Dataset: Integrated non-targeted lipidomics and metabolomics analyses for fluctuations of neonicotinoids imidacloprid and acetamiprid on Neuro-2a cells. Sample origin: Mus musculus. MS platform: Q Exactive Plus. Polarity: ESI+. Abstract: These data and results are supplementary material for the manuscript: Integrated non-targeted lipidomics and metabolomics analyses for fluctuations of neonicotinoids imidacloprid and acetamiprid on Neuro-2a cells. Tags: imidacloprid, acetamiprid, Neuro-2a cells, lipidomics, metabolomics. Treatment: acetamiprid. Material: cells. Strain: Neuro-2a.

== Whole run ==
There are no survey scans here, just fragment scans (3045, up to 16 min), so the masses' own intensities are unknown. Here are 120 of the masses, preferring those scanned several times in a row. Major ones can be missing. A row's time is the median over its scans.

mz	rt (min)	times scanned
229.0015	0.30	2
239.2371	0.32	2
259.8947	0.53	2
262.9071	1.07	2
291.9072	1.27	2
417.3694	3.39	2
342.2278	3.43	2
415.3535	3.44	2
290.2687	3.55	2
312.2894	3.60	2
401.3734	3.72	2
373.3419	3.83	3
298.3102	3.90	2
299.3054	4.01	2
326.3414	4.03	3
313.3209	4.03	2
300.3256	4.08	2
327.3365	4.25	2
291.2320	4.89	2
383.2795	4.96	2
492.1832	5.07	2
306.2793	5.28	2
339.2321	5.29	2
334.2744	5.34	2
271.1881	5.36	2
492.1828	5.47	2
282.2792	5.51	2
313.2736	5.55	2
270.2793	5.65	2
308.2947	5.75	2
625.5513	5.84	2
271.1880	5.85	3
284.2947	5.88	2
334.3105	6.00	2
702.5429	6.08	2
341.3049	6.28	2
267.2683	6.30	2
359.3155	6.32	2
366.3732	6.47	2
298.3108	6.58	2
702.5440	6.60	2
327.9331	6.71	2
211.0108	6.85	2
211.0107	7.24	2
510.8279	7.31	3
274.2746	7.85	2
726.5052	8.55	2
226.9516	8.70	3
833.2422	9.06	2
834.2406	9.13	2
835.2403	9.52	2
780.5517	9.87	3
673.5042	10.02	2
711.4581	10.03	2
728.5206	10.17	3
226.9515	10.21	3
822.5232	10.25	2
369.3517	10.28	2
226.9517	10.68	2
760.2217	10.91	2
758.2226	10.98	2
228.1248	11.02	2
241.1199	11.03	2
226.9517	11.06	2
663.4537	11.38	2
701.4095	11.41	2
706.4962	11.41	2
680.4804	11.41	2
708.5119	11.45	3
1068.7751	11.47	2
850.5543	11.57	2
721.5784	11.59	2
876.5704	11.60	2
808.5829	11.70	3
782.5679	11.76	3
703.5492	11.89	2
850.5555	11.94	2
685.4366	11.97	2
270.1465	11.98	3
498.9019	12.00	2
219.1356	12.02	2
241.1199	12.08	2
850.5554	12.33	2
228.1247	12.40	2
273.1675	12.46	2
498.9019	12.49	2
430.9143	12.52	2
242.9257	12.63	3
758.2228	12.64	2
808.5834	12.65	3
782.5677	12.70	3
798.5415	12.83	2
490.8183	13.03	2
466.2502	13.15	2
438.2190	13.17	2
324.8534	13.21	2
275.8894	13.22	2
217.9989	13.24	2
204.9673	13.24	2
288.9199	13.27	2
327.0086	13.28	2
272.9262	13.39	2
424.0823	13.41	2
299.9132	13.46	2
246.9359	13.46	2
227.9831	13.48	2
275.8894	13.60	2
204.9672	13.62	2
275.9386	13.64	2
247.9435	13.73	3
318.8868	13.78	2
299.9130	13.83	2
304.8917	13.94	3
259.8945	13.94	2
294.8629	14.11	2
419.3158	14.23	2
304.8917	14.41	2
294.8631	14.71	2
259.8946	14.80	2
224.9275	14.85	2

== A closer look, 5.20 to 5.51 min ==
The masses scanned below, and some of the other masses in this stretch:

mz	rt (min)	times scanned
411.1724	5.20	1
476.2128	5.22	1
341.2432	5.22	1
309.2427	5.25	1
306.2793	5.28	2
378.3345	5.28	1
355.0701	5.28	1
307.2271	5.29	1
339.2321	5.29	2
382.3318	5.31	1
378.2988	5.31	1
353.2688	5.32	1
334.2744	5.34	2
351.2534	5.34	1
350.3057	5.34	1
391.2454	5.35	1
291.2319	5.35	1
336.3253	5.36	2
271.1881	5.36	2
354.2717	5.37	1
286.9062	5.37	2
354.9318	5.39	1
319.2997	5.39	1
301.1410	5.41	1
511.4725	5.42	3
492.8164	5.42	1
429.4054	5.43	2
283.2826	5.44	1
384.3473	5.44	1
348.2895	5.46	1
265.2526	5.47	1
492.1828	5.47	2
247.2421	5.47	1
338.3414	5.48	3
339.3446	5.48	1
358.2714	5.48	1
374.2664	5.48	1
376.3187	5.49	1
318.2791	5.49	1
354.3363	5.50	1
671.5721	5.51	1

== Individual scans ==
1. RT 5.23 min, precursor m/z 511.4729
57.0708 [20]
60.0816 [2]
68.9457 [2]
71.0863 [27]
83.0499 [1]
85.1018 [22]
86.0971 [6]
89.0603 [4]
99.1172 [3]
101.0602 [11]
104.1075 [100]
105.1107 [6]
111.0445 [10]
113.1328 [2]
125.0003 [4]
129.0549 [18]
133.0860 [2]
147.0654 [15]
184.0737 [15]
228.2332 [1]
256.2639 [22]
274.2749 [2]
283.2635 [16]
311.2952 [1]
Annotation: Best ion formula, uncertain: C32H63O4+. (p = 0.80). Class: Fatty Acyls. A better scan would help confirm this.
Annotated peaks:
  m/z 283.2635 C18H35O2+
  m/z 147.0654 C6H11O4+
  m/z 129.0549 C6H9O3+
  m/z 111.0445 C6H7O2+
  m/z 101.0602 C5H9O2+
  m/z 85.1018 C6H13+
  m/z 71.0863 C5H11+
  m/z 57.0708 C4H9+

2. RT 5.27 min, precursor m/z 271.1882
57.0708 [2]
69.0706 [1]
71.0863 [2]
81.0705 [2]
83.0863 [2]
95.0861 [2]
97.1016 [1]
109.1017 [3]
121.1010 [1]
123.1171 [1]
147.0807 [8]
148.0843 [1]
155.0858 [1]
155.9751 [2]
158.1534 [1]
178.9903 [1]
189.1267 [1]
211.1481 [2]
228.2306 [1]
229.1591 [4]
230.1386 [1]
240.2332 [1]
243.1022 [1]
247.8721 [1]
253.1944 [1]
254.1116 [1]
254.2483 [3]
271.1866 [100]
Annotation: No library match. No confident formula. Fragments with one fitting formula: 121.1010 C9H13+, 71.0863 C5H11+, 69.0706 C5H9+.

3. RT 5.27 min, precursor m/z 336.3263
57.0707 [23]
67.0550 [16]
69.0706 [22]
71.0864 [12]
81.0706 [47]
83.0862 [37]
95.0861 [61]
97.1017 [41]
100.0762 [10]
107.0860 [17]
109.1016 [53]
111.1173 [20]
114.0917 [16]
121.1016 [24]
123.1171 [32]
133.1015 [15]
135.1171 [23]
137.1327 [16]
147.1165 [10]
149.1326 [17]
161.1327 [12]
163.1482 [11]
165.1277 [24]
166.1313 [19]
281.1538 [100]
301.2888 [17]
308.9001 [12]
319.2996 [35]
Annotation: Best ion formula, uncertain: C22H42NO+. (p = 0.75).
Annotated peaks:
  m/z 319.2996 C22H39O+ (loss of NH3)
  m/z 301.2888 C22H37+ (loss of H2O + NH3)
  m/z 165.1277 C11H17O+ (loss of C11H25N)
  m/z 163.1482 C12H19+ (loss of C10H23NO)
  m/z 161.1327 C12H17+
  m/z 149.1326 C11H17+ (loss of C11H25NO)
  m/z 147.1165 C11H15+
  m/z 137.1327 C10H17+ (loss of C12H25NO)
  m/z 135.1171 C10H15+
  m/z 133.1015 C10H13+
  m/z 123.1171 C9H15+
  m/z 121.1016 C9H13+
  m/z 114.0917 C6H12NO+
  m/z 111.1173 C8H15+
  m/z 109.1016 C8H13+
  m/z 107.0860 C8H11+
  m/z 100.0762 C5H10NO+
  m/z 97.1017 C7H13+
  m/z 95.0861 C7H11+
  m/z 83.0862 C6H11+
  m/z 81.0706 C6H9+
  m/z 71.0864 C5H11+
  m/z 69.0706 C5H9+
  m/z 67.0550 C5H7+
  m/z 57.0707 C4H9+

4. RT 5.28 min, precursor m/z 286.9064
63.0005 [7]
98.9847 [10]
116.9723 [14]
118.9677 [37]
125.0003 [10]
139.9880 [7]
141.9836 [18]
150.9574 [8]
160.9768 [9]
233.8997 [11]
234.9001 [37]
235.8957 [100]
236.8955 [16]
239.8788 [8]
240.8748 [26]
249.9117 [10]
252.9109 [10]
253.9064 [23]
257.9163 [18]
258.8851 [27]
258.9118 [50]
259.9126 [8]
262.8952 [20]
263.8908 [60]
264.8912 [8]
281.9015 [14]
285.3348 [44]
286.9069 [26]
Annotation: Likely inorganic or metal-containing ion. (p = 0.80)

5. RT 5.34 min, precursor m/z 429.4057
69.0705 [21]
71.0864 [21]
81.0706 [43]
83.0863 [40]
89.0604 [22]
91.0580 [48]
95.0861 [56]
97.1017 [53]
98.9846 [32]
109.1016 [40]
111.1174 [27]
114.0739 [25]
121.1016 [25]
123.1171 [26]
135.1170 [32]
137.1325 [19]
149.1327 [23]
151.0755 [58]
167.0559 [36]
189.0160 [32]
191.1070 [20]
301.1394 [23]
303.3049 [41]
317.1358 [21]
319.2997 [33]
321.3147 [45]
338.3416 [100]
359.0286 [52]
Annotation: Best ion formula, uncertain: C25H53N2O3+. A better scan would help confirm this. (p = 0.72).
Annotated peaks:
  m/z 338.3416 C22H44NO+ (loss of C3H9NO2)
  m/z 319.2997 C22H39O+
  m/z 303.3049 C22H39+
  m/z 151.0755 C9H11O2+
  m/z 149.1327 C11H17+
  m/z 137.1325 C10H17+
  m/z 135.1170 C10H15+
  m/z 123.1171 C9H15+
  m/z 121.1016 C9H13+
  m/z 111.1174 C8H15+
  m/z 109.1016 C8H13+
  m/z 97.1017 C7H13+
  m/z 95.0861 C7H11+
  m/z 83.0863 C6H11+
  m/z 81.0706 C6H9+
  m/z 71.0864 C5H11+
  m/z 69.0705 C5H9+

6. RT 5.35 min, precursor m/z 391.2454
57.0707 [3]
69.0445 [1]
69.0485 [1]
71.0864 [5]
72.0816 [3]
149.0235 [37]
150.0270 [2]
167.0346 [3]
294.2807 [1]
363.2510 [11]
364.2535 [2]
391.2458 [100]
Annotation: Best ion formula, uncertain: C21H36NaO5+. The call may need more than this one scan. (p = 0.61).
Annotated peaks:
  m/z 391.2458 C21H36NaO5+ (precursor)
  m/z 363.2510 C20H36NaO4+ (loss of CO)
  m/z 167.0346 C8H7O4+
  m/z 149.0235 C8H5O3+
  m/z 71.0864 C5H11+
  m/z 57.0707 C4H9+
Chance of each structure for C21H36O5 [M+Na]+:
  1,2r-diacetoxy-4r-hydroxy-n-heptadeca-16-yne, C#CCCCCCCCCCCCC(O)CC(COC(C)=O)OC(C)=O: 5%
  [(2R,4R)-2-acetyloxy-1-hydroxyheptadec-16-yn-4-yl] acetate, C#CCCCCCCCCCCCC(CC(CO)OC(C)=O)OC(C)=O: 5%
  not listed: 90%

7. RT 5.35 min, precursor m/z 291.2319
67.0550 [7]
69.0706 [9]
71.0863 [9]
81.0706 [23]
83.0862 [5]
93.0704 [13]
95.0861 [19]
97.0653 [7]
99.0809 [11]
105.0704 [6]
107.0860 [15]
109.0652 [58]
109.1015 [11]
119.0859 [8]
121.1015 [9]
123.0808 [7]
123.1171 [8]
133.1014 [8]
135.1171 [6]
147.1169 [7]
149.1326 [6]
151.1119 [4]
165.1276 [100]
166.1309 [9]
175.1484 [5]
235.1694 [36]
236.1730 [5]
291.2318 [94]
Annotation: The ion is C19H31O2+. (p = 1.00).
Annotated peaks:
  m/z 291.2318 C19H31O2+ (precursor)
  m/z 235.1694 C15H23O2+ (loss of C4H8)
  m/z 175.1484 C13H19+ (loss of C6H12O2)
  m/z 165.1276 C11H17O+ (loss of C8H14O)
  m/z 151.1119 C10H15O+ (loss of C9H16O)
  m/z 149.1326 C11H17+ (loss of C8H14O2)
  m/z 147.1169 C11H15+ (loss of C8H16O2)
  m/z 135.1171 C10H15+ (loss of C9H16O2)
  m/z 133.1014 C10H13+ (loss of C9H18O2)
  m/z 123.1171 C9H15+ (loss of C10H16O2)
  m/z 123.0808 C8H11O+ (loss of C11H20O)
  m/z 121.1015 C9H13+ (loss of C10H18O2)
  m/z 119.0859 C9H11+ (loss of C10H20O2)
  m/z 109.1015 C8H13+ (loss of C11H18O2)
  m/z 109.0652 C7H9O+ (loss of C12H22O)
  m/z 107.0860 C8H11+ (loss of C11H20O2)
  m/z 105.0704 C8H9+ (loss of C11H22O2)
  m/z 99.0809 C6H11O+ (loss of C13H20O)
  m/z 97.0653 C6H9O+ (loss of C13H22O)
  m/z 95.0861 C7H11+ (loss of C12H20O2)
  m/z 93.0704 C7H9+ (loss of C12H22O2)
  m/z 83.0862 C6H11+
  m/z 81.0706 C6H9+
  m/z 71.0863 C5H11+
  m/z 69.0706 C5H9+
  m/z 67.0550 C5H7+

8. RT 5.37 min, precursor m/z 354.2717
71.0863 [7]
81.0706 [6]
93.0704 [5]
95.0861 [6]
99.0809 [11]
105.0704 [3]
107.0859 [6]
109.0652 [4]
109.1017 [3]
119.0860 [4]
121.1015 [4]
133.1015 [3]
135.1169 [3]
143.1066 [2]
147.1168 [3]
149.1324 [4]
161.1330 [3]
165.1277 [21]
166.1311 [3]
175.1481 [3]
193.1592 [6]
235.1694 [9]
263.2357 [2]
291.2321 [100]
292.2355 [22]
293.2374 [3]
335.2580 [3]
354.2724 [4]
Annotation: Ion C21H37O4+, likely [M+H]+ of C21H36O4; structure open. What was isolated is the M+1 isotope of that ion. (p = 0.74)

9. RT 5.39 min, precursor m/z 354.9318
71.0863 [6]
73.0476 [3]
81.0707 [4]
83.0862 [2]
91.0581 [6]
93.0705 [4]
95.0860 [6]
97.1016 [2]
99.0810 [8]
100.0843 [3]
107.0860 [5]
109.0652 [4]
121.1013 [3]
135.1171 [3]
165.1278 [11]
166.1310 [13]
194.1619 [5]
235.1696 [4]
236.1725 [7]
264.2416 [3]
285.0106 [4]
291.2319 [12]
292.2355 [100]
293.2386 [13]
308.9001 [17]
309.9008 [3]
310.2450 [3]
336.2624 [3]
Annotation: Likely inorganic or metal-containing ion. A better scan would help confirm this. (p = 0.76)

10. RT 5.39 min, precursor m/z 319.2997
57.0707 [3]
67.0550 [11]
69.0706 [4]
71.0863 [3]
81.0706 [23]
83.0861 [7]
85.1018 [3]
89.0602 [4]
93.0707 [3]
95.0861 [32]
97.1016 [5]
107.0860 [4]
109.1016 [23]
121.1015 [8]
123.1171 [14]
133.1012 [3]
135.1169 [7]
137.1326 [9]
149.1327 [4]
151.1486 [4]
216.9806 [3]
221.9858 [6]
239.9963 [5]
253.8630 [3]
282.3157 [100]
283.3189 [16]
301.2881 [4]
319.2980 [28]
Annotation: The ion is C22H39O+.

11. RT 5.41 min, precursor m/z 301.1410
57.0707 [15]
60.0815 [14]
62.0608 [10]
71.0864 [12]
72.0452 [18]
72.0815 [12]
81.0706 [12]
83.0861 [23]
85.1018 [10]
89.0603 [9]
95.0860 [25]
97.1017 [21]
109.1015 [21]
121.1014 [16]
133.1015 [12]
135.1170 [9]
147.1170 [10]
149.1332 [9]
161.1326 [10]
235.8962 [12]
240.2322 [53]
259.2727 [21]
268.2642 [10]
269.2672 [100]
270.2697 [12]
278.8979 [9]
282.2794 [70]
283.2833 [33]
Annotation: Best ion formula, uncertain: C16H22NaO4+.

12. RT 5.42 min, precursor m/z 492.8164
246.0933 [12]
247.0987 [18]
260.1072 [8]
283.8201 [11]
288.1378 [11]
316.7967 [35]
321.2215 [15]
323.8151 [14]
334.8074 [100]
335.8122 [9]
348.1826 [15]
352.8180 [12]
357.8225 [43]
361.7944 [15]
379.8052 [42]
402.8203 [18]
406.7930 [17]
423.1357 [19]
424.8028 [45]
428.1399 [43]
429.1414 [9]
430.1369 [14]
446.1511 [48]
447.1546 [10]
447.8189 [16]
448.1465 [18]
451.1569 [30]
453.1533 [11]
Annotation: Likely inorganic or metal-containing ion. (p = 0.80)

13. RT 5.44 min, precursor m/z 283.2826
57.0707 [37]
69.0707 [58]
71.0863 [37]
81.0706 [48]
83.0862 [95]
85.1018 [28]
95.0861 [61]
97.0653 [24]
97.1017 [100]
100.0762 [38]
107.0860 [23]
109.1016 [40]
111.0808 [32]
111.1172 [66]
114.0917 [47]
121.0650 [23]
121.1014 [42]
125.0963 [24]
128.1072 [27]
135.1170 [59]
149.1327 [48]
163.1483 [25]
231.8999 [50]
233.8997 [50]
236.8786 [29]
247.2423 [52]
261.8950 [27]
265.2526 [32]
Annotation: Best ion formula, uncertain: C18H36NO+. What was isolated is the M+1 isotope of that ion. (p = 0.86)

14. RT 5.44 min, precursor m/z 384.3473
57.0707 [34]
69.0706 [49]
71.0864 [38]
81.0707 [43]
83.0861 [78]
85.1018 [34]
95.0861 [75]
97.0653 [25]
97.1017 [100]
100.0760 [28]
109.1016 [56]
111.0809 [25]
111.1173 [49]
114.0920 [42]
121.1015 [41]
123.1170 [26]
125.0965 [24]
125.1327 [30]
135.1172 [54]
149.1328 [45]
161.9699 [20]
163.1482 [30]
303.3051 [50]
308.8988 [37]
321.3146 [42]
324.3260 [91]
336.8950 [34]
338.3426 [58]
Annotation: The ion is C23H46NO3+. (p = 0.99).
Annotated peaks:
  m/z 338.3426 C22H44NO+ (loss of CH2O2)
  m/z 324.3260 C21H42NO+ (loss of C2H4O2)
  m/z 303.3051 C22H39+
  m/z 163.1482 C12H19+
  m/z 149.1328 C11H17+
  m/z 135.1172 C10H15+
  m/z 125.1327 C9H17+
  m/z 125.0965 C8H13O+
  m/z 123.1170 C9H15+
  m/z 121.1015 C9H13+
  m/z 114.0920 C6H12NO+
  m/z 111.1173 C8H15+
  m/z 111.0809 C7H11O+
  m/z 109.1016 C8H13+
  m/z 100.0760 C5H10NO+
  m/z 97.1017 C7H13+
  m/z 97.0653 C6H9O+
  m/z 95.0861 C7H11+
  m/z 85.1018 C6H13+
  m/z 83.0861 C6H11+
  m/z 81.0707 C6H9+
  m/z 71.0864 C5H11+
  m/z 69.0706 C5H9+
  m/z 57.0707 C4H9+

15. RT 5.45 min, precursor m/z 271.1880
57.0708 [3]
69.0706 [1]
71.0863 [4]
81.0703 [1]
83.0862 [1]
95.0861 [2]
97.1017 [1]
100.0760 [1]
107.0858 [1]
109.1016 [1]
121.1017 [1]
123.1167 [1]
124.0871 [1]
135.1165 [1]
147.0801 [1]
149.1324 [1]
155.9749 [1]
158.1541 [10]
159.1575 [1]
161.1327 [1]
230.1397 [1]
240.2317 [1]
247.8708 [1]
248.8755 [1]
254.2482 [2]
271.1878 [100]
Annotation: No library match. No confident formula. Fragments with one fitting formula: 124.0871 C6H10N3+, 71.0863 C5H11+, 69.0706 C5H9+.

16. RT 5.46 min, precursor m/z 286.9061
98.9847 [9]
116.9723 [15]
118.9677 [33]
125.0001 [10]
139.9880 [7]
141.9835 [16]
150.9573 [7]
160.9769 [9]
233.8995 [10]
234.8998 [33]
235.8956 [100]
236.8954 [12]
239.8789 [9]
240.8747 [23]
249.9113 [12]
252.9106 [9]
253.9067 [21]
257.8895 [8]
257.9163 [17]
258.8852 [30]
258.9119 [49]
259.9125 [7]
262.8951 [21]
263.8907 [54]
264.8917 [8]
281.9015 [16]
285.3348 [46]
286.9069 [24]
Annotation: Likely inorganic or metal-containing ion. (p = 0.80)

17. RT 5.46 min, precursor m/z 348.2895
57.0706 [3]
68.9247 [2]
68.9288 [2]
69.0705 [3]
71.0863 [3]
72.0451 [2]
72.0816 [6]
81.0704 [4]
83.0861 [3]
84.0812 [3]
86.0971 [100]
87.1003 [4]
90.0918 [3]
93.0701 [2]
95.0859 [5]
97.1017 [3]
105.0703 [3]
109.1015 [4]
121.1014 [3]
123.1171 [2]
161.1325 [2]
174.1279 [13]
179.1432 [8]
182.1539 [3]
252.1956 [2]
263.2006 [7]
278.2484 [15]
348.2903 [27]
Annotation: Best ion formula, uncertain: C22H38NO2+. (p = 0.85).
Annotated peaks:
  m/z 348.2903 C22H38NO2+ (precursor)
  m/z 278.2484 C18H32NO+ (loss of C4H6O)
  m/z 263.2006 C17H27O2+ (loss of C5H11N)
  m/z 179.1432 C12H19O+ (loss of C10H19NO)
  m/z 174.1279 C12H16N+ (loss of C10H22O2)
  m/z 109.1015 C8H13+
  m/z 95.0859 C7H11+
  m/z 86.0971 C5H12N+
  m/z 72.0816 C4H10N+

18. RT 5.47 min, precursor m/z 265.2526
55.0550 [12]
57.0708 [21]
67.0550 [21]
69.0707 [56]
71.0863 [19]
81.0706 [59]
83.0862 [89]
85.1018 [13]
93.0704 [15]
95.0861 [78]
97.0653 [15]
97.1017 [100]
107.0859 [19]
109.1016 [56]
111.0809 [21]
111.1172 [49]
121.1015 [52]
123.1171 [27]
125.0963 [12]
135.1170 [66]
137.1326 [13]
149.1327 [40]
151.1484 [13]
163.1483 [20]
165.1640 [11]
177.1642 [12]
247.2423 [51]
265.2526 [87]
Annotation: The ion is C18H33O+. (p = 1.00). Class: Fatty Acyls.
Annotated peaks:
  m/z 265.2526 C18H33O+ (precursor)
  m/z 247.2423 C18H31+ (loss of H2O)
  m/z 177.1642 C13H21+ (loss of C5H12O)
  m/z 165.1640 C12H21+ (loss of C6H12O)
  m/z 163.1483 C12H19+ (loss of C6H14O)
  m/z 151.1484 C11H19+ (loss of C7H14O)
  m/z 149.1327 C11H17+ (loss of C7H16O)
  m/z 137.1326 C10H17+ (loss of C8H16O)
  m/z 135.1170 C10H15+ (loss of C8H18O)
  m/z 125.0963 C8H13O+ (loss of C10H20)
  m/z 123.1171 C9H15+ (loss of C9H18O)
  m/z 121.1015 C9H13+ (loss of C9H20O)
  m/z 111.1172 C8H15+ (loss of C10H18O)
  m/z 111.0809 C7H11O+ (loss of C11H22)
  m/z 109.1016 C8H13+ (loss of C10H20O)
  m/z 107.0859 C8H11+ (loss of C10H22O)
  m/z 97.1017 C7H13+ (loss of C11H20O)
  m/z 97.0653 C6H9O+ (loss of C12H24)
  m/z 95.0861 C7H11+ (loss of C11H22O)
  m/z 93.0704 C7H9+ (loss of C11H24O)
  m/z 85.1018 C6H13+ (loss of C12H20O)
  m/z 83.0862 C6H11+ (loss of C12H22O)
  m/z 81.0706 C6H9+ (loss of C12H24O)
  m/z 71.0863 C5H11+ (loss of C13H22O)
  m/z 69.0707 C5H9+ (loss of C13H24O)
  m/z 67.0550 C5H7+ (loss of C13H26O)
  m/z 57.0708 C4H9+
  m/z 55.0550 C4H7+

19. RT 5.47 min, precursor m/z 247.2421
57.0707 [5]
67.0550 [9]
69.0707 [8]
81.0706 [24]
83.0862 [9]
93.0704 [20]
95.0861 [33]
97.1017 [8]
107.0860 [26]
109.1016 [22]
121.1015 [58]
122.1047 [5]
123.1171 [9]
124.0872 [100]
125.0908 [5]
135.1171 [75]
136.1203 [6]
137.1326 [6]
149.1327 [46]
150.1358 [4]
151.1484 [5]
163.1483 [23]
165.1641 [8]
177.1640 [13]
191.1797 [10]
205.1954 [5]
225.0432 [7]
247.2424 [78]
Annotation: The ion is C18H31+. (p = 1.00).
Annotated peaks:
  m/z 247.2424 C18H31+ (precursor)
  m/z 205.1954 C15H25+ (loss of C3H6)
  m/z 191.1797 C14H23+ (loss of C4H8)
  m/z 177.1640 C13H21+ (loss of C5H10)
  m/z 165.1641 C12H21+ (loss of C6H10)
  m/z 163.1483 C12H19+ (loss of C6H12)
  m/z 151.1484 C11H19+ (loss of C7H12)
  m/z 149.1327 C11H17+ (loss of C7H14)
  m/z 137.1326 C10H17+ (loss of C8H14)
  m/z 135.1171 C10H15+ (loss of C8H16)
  m/z 123.1171 C9H15+ (loss of C9H16)
  m/z 121.1015 C9H13+ (loss of C9H18)
  m/z 109.1016 C8H13+ (loss of C10H18)
  m/z 107.0860 C8H11+ (loss of C10H20)
  m/z 97.1017 C7H13+ (loss of C11H18)
  m/z 95.0861 C7H11+ (loss of C11H20)
  m/z 93.0704 C7H9+ (loss of C11H22)
  m/z 83.0862 C6H11+ (loss of C12H20)
  m/z 81.0706 C6H9+ (loss of C12H22)
  m/z 69.0707 C5H9+ (loss of C13H22)
  m/z 67.0550 C5H7+ (loss of C13H24)
  m/z 57.0707 C4H9+ (loss of C14H22)

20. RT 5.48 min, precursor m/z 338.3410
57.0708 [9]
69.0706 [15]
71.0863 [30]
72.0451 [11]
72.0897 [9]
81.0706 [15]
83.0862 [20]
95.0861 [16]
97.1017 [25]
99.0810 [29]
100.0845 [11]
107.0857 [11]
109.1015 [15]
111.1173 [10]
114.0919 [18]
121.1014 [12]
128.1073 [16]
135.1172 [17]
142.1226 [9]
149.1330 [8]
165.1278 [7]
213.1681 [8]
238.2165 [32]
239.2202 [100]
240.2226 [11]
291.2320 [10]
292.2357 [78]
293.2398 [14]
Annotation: Best ion formula, uncertain: C22H44NO+. (p = 0.60).
Annotated peaks:
  m/z 238.2165 C15H28NO+ (loss of C7H16)
  m/z 165.1278 C11H17O+
  m/z 149.1330 C11H17+
  m/z 142.1226 C8H16NO+ (loss of C14H28)
  m/z 135.1172 C10H15+
  m/z 128.1073 C7H14NO+
  m/z 121.1014 C9H13+
  m/z 114.0919 C6H12NO+
  m/z 111.1173 C8H15+
  m/z 109.1015 C8H13+
  m/z 107.0857 C8H11+
  m/z 99.0810 C6H11O+
  m/z 97.1017 C7H13+
  m/z 95.0861 C7H11+
  m/z 83.0862 C6H11+
  m/z 81.0706 C6H9+
  m/z 72.0451 C3H6NO+
  m/z 71.0863 C5H11+
  m/z 69.0706 C5H9+
  m/z 57.0708 C4H9+

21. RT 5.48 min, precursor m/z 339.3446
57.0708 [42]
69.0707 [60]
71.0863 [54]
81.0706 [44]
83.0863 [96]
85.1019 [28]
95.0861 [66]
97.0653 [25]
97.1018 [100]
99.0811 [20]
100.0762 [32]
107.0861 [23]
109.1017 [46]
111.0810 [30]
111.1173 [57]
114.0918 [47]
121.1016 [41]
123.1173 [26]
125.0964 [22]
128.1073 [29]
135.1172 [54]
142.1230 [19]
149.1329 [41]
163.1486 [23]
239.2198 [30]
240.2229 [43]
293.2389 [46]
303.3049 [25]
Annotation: Probably FA 22:1 amide, C22H43NO, as [M+H]+. What was isolated is the M+1 isotope of that ion. (p = 0.75)

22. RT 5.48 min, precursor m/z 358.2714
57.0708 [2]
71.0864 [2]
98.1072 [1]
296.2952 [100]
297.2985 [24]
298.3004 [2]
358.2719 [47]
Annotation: Best ion formula, uncertain: C21H37NNaO2+. Another ion of the same compound would help confirm this. Some main peaks are unassigned, so the spectrum may be mixed.

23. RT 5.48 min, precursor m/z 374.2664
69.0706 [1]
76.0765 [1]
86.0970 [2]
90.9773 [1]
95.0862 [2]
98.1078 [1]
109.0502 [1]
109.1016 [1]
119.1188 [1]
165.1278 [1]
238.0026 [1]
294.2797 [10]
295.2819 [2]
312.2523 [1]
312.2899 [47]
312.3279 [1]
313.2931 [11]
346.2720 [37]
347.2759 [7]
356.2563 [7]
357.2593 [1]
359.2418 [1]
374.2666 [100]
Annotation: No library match. No confident formula. Neutral losses: H2O to 356.2563, CO to 346.2720.

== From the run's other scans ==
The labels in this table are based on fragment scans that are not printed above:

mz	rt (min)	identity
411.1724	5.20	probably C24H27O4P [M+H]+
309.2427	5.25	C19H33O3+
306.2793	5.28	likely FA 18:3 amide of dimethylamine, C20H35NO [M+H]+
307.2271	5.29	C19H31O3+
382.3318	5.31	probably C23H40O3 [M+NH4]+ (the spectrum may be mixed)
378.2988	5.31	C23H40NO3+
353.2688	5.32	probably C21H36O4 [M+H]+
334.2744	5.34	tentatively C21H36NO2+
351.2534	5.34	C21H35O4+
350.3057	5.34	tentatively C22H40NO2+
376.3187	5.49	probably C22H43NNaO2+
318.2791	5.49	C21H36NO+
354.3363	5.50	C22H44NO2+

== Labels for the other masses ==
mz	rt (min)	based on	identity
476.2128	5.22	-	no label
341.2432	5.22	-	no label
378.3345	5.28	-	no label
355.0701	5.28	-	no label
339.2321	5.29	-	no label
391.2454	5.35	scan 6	tentatively C21H36NaO5+
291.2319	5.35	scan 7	C19H31O2+
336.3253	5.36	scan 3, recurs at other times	tentatively C22H42NO+ (perhaps background, or a peak's tail)
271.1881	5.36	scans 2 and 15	no label
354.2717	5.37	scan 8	perhaps an isotope peak of C21H37O4+
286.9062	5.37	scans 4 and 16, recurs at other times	probably an inorganic or metal-containing ion (perhaps background, or a peak's tail)
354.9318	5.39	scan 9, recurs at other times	probably an inorganic or metal-containing ion (perhaps background, or a peak's tail)
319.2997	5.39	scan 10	probably C22H39O+
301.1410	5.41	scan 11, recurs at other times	tentatively C16H22NaO4+ (perhaps background, or a peak's tail)
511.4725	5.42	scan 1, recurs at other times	tentatively C32H63O4+ (perhaps background, or a peak's tail)
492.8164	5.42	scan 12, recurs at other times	probably an inorganic or metal-containing ion (perhaps background, or a peak's tail)
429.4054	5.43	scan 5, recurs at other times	tentatively C25H53N2O3+ (perhaps background, or a peak's tail)
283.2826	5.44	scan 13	perhaps an isotope peak of C18H36NO+
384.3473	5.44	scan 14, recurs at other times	C23H46NO3+ (perhaps background, or a peak's tail)
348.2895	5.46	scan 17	tentatively C22H38NO2+
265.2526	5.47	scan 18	C18H33O+
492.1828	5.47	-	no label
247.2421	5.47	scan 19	C18H31+
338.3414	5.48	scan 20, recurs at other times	tentatively C22H44NO+ (perhaps background, or a peak's tail)
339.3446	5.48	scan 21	perhaps an isotope peak of C22H44NO+
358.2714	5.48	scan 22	tentatively C21H37NNaO2+ (the spectrum may be mixed)
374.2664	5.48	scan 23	no label
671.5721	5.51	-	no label